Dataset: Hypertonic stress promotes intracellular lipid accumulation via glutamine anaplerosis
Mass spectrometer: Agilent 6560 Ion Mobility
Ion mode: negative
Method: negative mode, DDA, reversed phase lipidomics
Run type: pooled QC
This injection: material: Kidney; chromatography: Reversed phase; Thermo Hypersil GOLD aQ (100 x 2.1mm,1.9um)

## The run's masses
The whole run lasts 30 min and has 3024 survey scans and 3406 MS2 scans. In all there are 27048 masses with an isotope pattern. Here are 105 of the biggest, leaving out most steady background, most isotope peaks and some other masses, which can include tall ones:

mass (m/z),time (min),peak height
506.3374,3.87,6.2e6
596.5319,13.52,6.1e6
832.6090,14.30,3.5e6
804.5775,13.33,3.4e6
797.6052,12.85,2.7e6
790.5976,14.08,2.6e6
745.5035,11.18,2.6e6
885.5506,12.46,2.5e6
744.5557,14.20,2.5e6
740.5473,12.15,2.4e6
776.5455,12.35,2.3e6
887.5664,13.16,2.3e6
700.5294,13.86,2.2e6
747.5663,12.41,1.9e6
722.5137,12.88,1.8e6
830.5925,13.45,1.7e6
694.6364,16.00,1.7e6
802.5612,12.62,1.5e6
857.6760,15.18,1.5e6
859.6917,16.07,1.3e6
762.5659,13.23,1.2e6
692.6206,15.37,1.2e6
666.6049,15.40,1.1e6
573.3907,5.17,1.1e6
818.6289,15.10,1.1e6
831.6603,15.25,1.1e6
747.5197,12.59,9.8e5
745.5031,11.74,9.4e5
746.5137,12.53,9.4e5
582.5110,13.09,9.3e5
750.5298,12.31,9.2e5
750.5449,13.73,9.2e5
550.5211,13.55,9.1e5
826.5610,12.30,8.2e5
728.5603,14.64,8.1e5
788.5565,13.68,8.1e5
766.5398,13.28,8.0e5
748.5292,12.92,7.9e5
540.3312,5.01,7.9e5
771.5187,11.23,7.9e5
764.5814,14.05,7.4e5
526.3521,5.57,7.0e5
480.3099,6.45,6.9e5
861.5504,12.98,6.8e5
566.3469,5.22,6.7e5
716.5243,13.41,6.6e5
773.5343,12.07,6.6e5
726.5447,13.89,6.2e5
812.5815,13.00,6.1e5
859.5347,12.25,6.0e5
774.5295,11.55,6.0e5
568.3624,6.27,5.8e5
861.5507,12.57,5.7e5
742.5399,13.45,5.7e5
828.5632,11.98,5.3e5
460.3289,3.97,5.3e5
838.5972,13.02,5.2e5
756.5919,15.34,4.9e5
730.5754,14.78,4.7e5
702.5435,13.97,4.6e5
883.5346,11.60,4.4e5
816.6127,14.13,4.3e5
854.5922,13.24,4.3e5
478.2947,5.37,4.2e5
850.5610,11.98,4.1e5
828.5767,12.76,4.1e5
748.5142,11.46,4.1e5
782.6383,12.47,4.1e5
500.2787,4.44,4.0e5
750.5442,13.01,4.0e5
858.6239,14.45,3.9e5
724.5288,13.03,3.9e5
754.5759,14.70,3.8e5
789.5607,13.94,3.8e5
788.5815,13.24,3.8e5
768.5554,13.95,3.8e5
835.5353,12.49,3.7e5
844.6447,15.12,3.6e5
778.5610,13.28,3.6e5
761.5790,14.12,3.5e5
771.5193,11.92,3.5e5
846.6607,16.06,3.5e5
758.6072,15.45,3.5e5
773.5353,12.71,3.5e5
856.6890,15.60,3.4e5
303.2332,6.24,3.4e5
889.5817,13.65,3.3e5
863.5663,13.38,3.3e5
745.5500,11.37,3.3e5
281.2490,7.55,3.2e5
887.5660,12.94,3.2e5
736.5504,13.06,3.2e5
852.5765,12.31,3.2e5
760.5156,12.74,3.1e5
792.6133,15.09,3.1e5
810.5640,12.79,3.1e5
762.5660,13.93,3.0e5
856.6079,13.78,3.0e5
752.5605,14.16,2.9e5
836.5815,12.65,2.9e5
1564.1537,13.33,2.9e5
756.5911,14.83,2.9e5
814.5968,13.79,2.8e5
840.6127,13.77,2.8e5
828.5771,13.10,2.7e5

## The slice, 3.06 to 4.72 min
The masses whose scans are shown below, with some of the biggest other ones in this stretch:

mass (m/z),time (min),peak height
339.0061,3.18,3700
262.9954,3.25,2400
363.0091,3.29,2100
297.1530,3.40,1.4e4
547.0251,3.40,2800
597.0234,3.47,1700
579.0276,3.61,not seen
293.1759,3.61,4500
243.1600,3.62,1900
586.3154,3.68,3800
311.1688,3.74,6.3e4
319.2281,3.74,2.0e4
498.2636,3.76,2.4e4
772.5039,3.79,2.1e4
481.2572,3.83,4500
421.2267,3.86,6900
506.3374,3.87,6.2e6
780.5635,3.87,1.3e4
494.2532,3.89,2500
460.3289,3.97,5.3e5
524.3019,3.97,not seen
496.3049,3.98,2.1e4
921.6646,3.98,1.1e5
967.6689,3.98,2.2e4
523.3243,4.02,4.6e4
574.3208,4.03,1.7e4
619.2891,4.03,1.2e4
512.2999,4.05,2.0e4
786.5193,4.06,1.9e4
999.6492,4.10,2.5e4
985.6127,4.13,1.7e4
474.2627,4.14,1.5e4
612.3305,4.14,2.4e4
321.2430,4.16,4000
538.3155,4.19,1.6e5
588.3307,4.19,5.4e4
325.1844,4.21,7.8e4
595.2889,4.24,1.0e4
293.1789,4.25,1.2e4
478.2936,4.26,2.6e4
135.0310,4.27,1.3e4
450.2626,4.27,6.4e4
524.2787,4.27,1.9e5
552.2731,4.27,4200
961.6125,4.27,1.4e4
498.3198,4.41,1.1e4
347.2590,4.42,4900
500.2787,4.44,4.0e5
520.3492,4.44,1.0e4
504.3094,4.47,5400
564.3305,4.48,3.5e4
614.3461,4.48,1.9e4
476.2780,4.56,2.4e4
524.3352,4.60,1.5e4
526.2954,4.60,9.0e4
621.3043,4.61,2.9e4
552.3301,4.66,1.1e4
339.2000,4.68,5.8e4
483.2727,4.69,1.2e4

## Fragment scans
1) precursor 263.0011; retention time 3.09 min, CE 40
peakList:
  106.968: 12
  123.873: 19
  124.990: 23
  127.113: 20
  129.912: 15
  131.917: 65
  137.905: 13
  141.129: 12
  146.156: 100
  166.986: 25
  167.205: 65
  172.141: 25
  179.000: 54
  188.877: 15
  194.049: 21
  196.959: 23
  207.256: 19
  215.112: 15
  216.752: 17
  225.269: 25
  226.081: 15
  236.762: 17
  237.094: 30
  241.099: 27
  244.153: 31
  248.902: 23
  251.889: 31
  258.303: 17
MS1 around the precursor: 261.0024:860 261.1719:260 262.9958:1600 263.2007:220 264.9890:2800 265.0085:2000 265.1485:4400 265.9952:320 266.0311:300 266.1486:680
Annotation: Unassigned.

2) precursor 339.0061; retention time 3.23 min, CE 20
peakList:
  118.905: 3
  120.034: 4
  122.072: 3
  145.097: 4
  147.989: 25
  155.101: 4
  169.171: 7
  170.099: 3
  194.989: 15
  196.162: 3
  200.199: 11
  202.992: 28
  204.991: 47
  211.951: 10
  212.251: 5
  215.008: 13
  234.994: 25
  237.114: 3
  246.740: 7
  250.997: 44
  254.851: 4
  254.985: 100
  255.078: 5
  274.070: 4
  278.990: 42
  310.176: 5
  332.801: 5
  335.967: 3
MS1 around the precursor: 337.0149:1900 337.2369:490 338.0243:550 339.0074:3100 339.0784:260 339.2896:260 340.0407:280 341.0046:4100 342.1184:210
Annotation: Candidate ion formulas, none certain: C10H12ClN2O7S-, score 0.14.

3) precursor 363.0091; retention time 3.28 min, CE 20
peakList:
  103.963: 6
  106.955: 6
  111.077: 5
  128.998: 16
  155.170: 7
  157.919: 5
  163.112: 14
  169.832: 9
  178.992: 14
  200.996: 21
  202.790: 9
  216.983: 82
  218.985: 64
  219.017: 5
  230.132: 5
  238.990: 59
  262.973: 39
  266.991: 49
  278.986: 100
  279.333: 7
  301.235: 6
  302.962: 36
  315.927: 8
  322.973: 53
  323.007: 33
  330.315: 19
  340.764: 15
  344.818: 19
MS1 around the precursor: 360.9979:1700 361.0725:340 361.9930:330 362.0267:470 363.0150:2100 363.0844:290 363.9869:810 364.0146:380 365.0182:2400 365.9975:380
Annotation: Candidate ion formulas, none certain: C10H13N4O5P2S-, score 0.10.

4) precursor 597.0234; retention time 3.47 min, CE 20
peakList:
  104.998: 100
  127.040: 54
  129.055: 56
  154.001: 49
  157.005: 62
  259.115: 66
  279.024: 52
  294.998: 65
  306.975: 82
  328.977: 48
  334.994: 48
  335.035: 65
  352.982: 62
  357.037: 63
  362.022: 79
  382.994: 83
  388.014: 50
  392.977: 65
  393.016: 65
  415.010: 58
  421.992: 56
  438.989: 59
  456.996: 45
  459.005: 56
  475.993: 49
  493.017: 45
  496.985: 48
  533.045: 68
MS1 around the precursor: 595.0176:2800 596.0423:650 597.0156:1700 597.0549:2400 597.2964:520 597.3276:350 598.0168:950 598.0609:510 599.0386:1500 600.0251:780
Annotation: Not annotated.

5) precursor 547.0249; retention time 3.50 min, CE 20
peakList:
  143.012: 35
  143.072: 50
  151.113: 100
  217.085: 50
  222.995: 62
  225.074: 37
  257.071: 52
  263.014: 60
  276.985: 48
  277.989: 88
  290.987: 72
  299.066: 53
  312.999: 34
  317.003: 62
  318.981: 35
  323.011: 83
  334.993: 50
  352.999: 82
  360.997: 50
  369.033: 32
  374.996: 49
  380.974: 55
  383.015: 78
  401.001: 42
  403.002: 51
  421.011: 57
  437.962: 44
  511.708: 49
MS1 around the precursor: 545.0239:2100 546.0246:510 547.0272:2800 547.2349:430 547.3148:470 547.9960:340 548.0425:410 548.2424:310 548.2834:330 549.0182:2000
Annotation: Unknown.

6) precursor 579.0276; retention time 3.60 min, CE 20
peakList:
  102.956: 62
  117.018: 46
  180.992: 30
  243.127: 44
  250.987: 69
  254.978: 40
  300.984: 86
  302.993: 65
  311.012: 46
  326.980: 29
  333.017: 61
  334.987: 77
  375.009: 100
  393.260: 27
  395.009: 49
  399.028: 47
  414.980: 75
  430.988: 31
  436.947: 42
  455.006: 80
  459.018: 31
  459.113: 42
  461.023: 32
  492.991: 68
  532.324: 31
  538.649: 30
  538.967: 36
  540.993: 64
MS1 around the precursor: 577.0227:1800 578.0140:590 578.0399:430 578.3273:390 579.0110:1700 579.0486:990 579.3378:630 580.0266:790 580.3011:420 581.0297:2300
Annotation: Best ion formula, uncertain: C15H21N2O18P2-.
Fragment ions:
- 461.023 C13H19O14P2-
- 430.988 C10H13N2O13P2-
- 414.980 C13H8N2O12P-
- 399.028 C7H16N2O15P-
- 333.017 C3H14N2O14P-
- 311.012 C4H12N2O12P-
- 302.993 C9H9N2O6P2-
- 300.984 C2H11N2O11P2-
- 250.987 C7H9O6P2-

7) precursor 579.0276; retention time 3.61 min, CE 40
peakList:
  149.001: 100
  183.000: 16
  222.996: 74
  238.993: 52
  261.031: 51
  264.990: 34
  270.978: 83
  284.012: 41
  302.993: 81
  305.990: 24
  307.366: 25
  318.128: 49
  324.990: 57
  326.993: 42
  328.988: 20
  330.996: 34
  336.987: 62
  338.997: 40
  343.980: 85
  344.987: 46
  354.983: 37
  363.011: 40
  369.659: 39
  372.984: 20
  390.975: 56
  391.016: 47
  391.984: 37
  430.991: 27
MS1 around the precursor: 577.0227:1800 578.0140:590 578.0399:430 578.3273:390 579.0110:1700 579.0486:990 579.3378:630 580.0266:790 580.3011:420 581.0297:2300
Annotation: Tentatively Uridine 5'-diphosphoglucuronic acid, O=C(O)C1OC(OP(=O)(O)OP(=O)(O)OCC2OC(n3ccc(=O)[nH]c3=O)C(O)C2O)C(O)C(O)C1O or a related isomer (C15H22N2O18P2, [M-H]-).
Fragment ions:
- 354.983 C6H13O13P2-
- 343.980 C11H7NO10P-
- 338.997 C13H7O11-
- 336.987 C10H11O9P2-
- 330.996 C10H8N2O9P-
- 302.993 C9H9N2O6P2-
- 264.990 C11H6O6P-
- 261.031 C13H10O4P-
- 149.001 C4H6O4P-
Structure candidates for C15H22N2O18P2 [M-H]-, most likely first:
- Uridine 5'-diphosphoglucuronic acid, O=C(O)C1OC(OP(=O)(O)OP(=O)(O)OCC2OC(n3ccc(=O)[nH]c3=O)C(O)C2O)C(O)C(O)C1O (32%)
- other (68%)

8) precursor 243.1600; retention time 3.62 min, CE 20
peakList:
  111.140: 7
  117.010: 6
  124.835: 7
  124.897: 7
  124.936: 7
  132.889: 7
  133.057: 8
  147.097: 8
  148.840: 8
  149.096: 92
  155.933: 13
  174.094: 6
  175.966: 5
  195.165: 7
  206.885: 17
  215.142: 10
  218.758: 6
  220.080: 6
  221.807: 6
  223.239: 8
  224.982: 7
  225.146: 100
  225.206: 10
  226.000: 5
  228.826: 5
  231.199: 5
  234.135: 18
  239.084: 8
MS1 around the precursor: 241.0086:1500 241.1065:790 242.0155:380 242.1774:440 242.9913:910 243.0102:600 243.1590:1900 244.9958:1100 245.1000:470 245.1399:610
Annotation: Best ion formula, uncertain: C13H23O4-. The spectrum may be mixed.

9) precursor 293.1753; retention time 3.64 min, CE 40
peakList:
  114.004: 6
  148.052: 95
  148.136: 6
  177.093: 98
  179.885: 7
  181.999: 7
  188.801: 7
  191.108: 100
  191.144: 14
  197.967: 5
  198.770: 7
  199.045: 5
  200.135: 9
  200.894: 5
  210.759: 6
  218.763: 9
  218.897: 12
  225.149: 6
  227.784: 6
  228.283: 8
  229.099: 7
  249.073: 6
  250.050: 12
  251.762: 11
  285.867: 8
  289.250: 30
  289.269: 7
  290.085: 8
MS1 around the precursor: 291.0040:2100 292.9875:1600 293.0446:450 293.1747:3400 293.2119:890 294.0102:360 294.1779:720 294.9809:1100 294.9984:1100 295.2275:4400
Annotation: Best ion formula, uncertain: C17H25O4-.
Fragment ions:
- 225.149 C13H21O3- (C4H4O lost)
- 191.144 C13H19O-
- 191.108 C12H15O2-
- 148.052 C9H8O2-•

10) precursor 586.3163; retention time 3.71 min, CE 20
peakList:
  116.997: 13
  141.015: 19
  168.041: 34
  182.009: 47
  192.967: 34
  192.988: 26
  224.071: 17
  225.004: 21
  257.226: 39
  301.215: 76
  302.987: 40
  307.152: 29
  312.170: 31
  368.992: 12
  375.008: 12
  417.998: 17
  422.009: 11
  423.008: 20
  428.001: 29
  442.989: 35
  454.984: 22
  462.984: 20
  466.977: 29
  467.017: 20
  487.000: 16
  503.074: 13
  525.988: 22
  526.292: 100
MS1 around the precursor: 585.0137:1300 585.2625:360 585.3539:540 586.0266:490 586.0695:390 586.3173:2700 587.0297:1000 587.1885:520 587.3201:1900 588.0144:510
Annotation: LPC 20:5, C28H48NO7P, [M+HCOO]-; lysophosphatidylcholine by its class-specific fragments.
Fragment ions:
- 526.292 C27H45NO7P- (C2H4O2 lost)
- 301.215 C20H29O2-
- 224.071 C14H10NO2-
- 182.009 C7H4NO5-

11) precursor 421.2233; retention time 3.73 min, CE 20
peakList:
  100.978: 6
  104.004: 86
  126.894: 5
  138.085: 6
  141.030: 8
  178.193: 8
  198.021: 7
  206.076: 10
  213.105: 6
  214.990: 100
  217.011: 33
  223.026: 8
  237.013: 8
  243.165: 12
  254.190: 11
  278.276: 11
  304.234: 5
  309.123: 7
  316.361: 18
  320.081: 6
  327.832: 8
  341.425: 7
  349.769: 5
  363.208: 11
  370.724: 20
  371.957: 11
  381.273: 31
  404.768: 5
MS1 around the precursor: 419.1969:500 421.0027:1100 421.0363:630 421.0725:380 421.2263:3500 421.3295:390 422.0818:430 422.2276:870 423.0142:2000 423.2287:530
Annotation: Best ion formula, uncertain: C23H33O7-. A better scan would help confirm this. Much of the strong signal is not assigned to this ion.

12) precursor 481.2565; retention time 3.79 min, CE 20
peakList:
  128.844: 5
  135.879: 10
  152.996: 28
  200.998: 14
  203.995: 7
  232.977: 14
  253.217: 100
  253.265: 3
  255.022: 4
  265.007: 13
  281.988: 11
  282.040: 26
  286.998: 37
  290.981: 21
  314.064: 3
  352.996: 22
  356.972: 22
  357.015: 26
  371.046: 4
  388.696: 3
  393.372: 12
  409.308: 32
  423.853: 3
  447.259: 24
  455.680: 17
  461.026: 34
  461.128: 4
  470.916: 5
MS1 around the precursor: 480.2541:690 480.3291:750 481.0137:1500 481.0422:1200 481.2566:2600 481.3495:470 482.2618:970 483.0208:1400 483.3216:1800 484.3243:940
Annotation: Best ion formula, uncertain: C22H42O9P-. Much of the strong signal is not assigned to this ion. The spectrum may be mixed.

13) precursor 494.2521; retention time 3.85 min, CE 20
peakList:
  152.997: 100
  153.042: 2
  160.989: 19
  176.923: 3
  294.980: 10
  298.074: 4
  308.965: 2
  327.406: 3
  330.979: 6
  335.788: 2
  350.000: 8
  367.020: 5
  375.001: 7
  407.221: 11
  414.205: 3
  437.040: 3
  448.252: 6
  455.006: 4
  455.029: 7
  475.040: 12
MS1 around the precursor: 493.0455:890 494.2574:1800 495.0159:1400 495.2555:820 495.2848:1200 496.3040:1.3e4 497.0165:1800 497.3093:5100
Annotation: Best ion formula, uncertain: C22H41NO9P-. A better scan would help confirm this.

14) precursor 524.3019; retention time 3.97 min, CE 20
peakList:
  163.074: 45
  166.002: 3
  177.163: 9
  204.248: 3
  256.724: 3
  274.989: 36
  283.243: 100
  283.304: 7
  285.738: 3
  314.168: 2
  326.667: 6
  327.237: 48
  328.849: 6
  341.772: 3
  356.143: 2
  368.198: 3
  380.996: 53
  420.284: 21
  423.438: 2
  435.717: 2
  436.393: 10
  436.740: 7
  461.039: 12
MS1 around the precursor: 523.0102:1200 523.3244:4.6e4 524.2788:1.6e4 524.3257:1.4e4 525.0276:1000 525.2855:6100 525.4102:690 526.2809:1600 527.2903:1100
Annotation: Best ion formula, uncertain: C31H42NO6-. Much of the strong signal is not assigned to this ion.

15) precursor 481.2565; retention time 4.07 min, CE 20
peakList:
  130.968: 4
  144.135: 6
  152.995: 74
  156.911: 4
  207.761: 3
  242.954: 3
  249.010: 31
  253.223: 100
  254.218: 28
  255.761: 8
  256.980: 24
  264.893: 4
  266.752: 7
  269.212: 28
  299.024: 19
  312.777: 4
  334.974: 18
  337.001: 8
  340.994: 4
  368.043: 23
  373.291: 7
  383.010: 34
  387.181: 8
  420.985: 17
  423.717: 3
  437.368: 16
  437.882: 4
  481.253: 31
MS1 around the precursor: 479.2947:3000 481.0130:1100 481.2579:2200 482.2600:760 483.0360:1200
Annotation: Best ion formula, uncertain: C22H42O9P-. Much of the strong signal is not assigned to this ion.

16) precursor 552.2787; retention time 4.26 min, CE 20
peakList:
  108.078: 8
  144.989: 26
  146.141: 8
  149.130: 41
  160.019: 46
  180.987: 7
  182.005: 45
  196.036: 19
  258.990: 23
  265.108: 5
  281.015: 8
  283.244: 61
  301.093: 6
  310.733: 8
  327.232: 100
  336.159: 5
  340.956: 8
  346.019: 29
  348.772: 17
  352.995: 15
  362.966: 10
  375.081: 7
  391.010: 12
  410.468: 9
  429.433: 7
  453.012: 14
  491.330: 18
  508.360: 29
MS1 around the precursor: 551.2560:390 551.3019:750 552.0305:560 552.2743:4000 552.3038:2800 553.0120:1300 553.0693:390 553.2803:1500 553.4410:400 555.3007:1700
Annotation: No confident match or formula.

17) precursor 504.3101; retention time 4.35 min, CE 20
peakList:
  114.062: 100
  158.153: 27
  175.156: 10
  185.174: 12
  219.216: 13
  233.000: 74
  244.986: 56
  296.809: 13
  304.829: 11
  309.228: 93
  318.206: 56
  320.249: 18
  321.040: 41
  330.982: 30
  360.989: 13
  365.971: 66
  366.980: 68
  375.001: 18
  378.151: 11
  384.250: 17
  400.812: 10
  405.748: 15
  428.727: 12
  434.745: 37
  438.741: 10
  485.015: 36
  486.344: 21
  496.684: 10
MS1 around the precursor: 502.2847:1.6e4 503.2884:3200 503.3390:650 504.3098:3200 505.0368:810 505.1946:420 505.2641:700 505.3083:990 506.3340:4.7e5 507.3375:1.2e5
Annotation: Best ion formula, uncertain: C25H47NO7P-. A better scan would help confirm this. Much of the strong signal is not assigned to this ion.

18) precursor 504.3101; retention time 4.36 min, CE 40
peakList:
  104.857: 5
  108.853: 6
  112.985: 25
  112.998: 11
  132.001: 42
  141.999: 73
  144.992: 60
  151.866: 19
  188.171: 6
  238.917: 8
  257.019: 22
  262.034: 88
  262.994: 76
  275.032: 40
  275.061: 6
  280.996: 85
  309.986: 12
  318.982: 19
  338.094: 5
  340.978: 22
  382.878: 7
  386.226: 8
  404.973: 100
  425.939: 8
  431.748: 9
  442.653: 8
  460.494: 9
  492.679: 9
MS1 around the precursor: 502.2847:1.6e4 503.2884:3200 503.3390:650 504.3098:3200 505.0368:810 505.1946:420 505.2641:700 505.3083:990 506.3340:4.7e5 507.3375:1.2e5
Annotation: Best ion formula, uncertain: C25H47NO7P-. Much of the strong signal is not assigned to this ion.

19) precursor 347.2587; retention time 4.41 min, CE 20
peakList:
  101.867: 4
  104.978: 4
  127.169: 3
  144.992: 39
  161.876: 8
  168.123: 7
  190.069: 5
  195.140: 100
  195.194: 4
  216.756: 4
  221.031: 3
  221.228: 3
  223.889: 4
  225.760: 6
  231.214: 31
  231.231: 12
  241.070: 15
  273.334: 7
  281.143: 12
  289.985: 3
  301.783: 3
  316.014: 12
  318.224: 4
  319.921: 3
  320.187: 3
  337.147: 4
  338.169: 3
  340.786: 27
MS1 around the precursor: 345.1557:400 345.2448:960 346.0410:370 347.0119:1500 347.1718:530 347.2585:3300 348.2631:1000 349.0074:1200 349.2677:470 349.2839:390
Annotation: Best ion formula, uncertain: C22H35O3-.

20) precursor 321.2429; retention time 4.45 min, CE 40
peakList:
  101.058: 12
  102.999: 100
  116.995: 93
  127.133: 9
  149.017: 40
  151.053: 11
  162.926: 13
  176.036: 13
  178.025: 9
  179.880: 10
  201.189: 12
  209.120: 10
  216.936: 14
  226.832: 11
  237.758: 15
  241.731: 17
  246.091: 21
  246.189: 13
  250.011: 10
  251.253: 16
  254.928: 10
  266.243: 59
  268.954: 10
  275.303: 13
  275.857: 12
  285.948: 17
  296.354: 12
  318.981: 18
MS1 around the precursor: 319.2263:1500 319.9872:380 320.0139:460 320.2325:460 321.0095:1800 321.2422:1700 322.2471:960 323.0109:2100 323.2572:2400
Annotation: No annotation. The spectrum may be mixed.

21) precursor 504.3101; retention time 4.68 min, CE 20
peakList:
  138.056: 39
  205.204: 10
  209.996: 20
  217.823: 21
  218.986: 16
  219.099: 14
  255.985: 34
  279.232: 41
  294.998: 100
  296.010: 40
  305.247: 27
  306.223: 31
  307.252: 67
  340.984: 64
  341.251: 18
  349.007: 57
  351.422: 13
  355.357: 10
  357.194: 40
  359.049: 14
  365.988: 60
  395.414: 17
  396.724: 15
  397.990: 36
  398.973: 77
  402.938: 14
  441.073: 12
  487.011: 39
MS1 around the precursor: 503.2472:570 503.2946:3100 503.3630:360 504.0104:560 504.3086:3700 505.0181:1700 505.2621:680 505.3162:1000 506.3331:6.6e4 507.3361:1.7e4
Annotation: Best ion formula, uncertain: C25H47NO7P-. Much of the strong signal is not assigned to this ion.

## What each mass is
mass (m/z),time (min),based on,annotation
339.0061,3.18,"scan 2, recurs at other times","not assigned (perhaps background, or a peak's tail)"
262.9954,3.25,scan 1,not assigned
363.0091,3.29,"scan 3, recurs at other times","not assigned (perhaps background, or a peak's tail)"
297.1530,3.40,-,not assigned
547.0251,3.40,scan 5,not assigned
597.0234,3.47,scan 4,not assigned
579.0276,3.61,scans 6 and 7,"tentatively Uridine 5'-diphosphoglucuronic acid or an isomer, C15H22N2O18P2 [M-H]- (not in the survey scan, so doubtful)"
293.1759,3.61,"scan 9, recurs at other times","tentatively C17H25O4- (perhaps background, or a peak's tail)"
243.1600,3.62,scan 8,tentatively C13H23O4- (the spectrum may be mixed)
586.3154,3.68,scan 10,"LPC 20:5, C28H48NO7P [M+HCOO]-"
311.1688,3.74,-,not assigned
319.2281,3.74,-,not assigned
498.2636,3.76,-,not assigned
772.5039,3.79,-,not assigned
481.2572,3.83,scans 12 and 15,tentatively C22H42O9P- (the spectrum may be mixed)
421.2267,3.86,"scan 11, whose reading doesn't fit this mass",not assigned
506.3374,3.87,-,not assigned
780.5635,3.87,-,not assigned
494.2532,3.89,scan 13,tentatively C22H41NO9P-
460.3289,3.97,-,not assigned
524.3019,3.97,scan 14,"tentatively C31H42NO6- (the spectrum may be mixed) (not in the survey scan, so doubtful)"
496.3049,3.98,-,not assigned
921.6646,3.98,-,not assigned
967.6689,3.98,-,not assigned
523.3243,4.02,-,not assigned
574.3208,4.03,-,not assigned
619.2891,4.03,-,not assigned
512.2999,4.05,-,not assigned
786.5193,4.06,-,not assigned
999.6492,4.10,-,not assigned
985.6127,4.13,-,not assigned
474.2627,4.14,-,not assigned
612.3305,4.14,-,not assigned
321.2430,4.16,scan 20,not assigned
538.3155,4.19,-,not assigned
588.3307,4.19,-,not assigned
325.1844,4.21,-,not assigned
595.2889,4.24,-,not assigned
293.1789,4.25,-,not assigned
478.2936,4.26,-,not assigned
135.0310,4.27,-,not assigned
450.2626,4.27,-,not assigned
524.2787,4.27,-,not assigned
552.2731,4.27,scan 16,not assigned
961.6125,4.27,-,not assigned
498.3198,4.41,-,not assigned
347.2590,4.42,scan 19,tentatively C22H35O3-
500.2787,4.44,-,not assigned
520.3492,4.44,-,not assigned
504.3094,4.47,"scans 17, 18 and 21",tentatively C25H47NO7P- (the spectrum may be mixed)
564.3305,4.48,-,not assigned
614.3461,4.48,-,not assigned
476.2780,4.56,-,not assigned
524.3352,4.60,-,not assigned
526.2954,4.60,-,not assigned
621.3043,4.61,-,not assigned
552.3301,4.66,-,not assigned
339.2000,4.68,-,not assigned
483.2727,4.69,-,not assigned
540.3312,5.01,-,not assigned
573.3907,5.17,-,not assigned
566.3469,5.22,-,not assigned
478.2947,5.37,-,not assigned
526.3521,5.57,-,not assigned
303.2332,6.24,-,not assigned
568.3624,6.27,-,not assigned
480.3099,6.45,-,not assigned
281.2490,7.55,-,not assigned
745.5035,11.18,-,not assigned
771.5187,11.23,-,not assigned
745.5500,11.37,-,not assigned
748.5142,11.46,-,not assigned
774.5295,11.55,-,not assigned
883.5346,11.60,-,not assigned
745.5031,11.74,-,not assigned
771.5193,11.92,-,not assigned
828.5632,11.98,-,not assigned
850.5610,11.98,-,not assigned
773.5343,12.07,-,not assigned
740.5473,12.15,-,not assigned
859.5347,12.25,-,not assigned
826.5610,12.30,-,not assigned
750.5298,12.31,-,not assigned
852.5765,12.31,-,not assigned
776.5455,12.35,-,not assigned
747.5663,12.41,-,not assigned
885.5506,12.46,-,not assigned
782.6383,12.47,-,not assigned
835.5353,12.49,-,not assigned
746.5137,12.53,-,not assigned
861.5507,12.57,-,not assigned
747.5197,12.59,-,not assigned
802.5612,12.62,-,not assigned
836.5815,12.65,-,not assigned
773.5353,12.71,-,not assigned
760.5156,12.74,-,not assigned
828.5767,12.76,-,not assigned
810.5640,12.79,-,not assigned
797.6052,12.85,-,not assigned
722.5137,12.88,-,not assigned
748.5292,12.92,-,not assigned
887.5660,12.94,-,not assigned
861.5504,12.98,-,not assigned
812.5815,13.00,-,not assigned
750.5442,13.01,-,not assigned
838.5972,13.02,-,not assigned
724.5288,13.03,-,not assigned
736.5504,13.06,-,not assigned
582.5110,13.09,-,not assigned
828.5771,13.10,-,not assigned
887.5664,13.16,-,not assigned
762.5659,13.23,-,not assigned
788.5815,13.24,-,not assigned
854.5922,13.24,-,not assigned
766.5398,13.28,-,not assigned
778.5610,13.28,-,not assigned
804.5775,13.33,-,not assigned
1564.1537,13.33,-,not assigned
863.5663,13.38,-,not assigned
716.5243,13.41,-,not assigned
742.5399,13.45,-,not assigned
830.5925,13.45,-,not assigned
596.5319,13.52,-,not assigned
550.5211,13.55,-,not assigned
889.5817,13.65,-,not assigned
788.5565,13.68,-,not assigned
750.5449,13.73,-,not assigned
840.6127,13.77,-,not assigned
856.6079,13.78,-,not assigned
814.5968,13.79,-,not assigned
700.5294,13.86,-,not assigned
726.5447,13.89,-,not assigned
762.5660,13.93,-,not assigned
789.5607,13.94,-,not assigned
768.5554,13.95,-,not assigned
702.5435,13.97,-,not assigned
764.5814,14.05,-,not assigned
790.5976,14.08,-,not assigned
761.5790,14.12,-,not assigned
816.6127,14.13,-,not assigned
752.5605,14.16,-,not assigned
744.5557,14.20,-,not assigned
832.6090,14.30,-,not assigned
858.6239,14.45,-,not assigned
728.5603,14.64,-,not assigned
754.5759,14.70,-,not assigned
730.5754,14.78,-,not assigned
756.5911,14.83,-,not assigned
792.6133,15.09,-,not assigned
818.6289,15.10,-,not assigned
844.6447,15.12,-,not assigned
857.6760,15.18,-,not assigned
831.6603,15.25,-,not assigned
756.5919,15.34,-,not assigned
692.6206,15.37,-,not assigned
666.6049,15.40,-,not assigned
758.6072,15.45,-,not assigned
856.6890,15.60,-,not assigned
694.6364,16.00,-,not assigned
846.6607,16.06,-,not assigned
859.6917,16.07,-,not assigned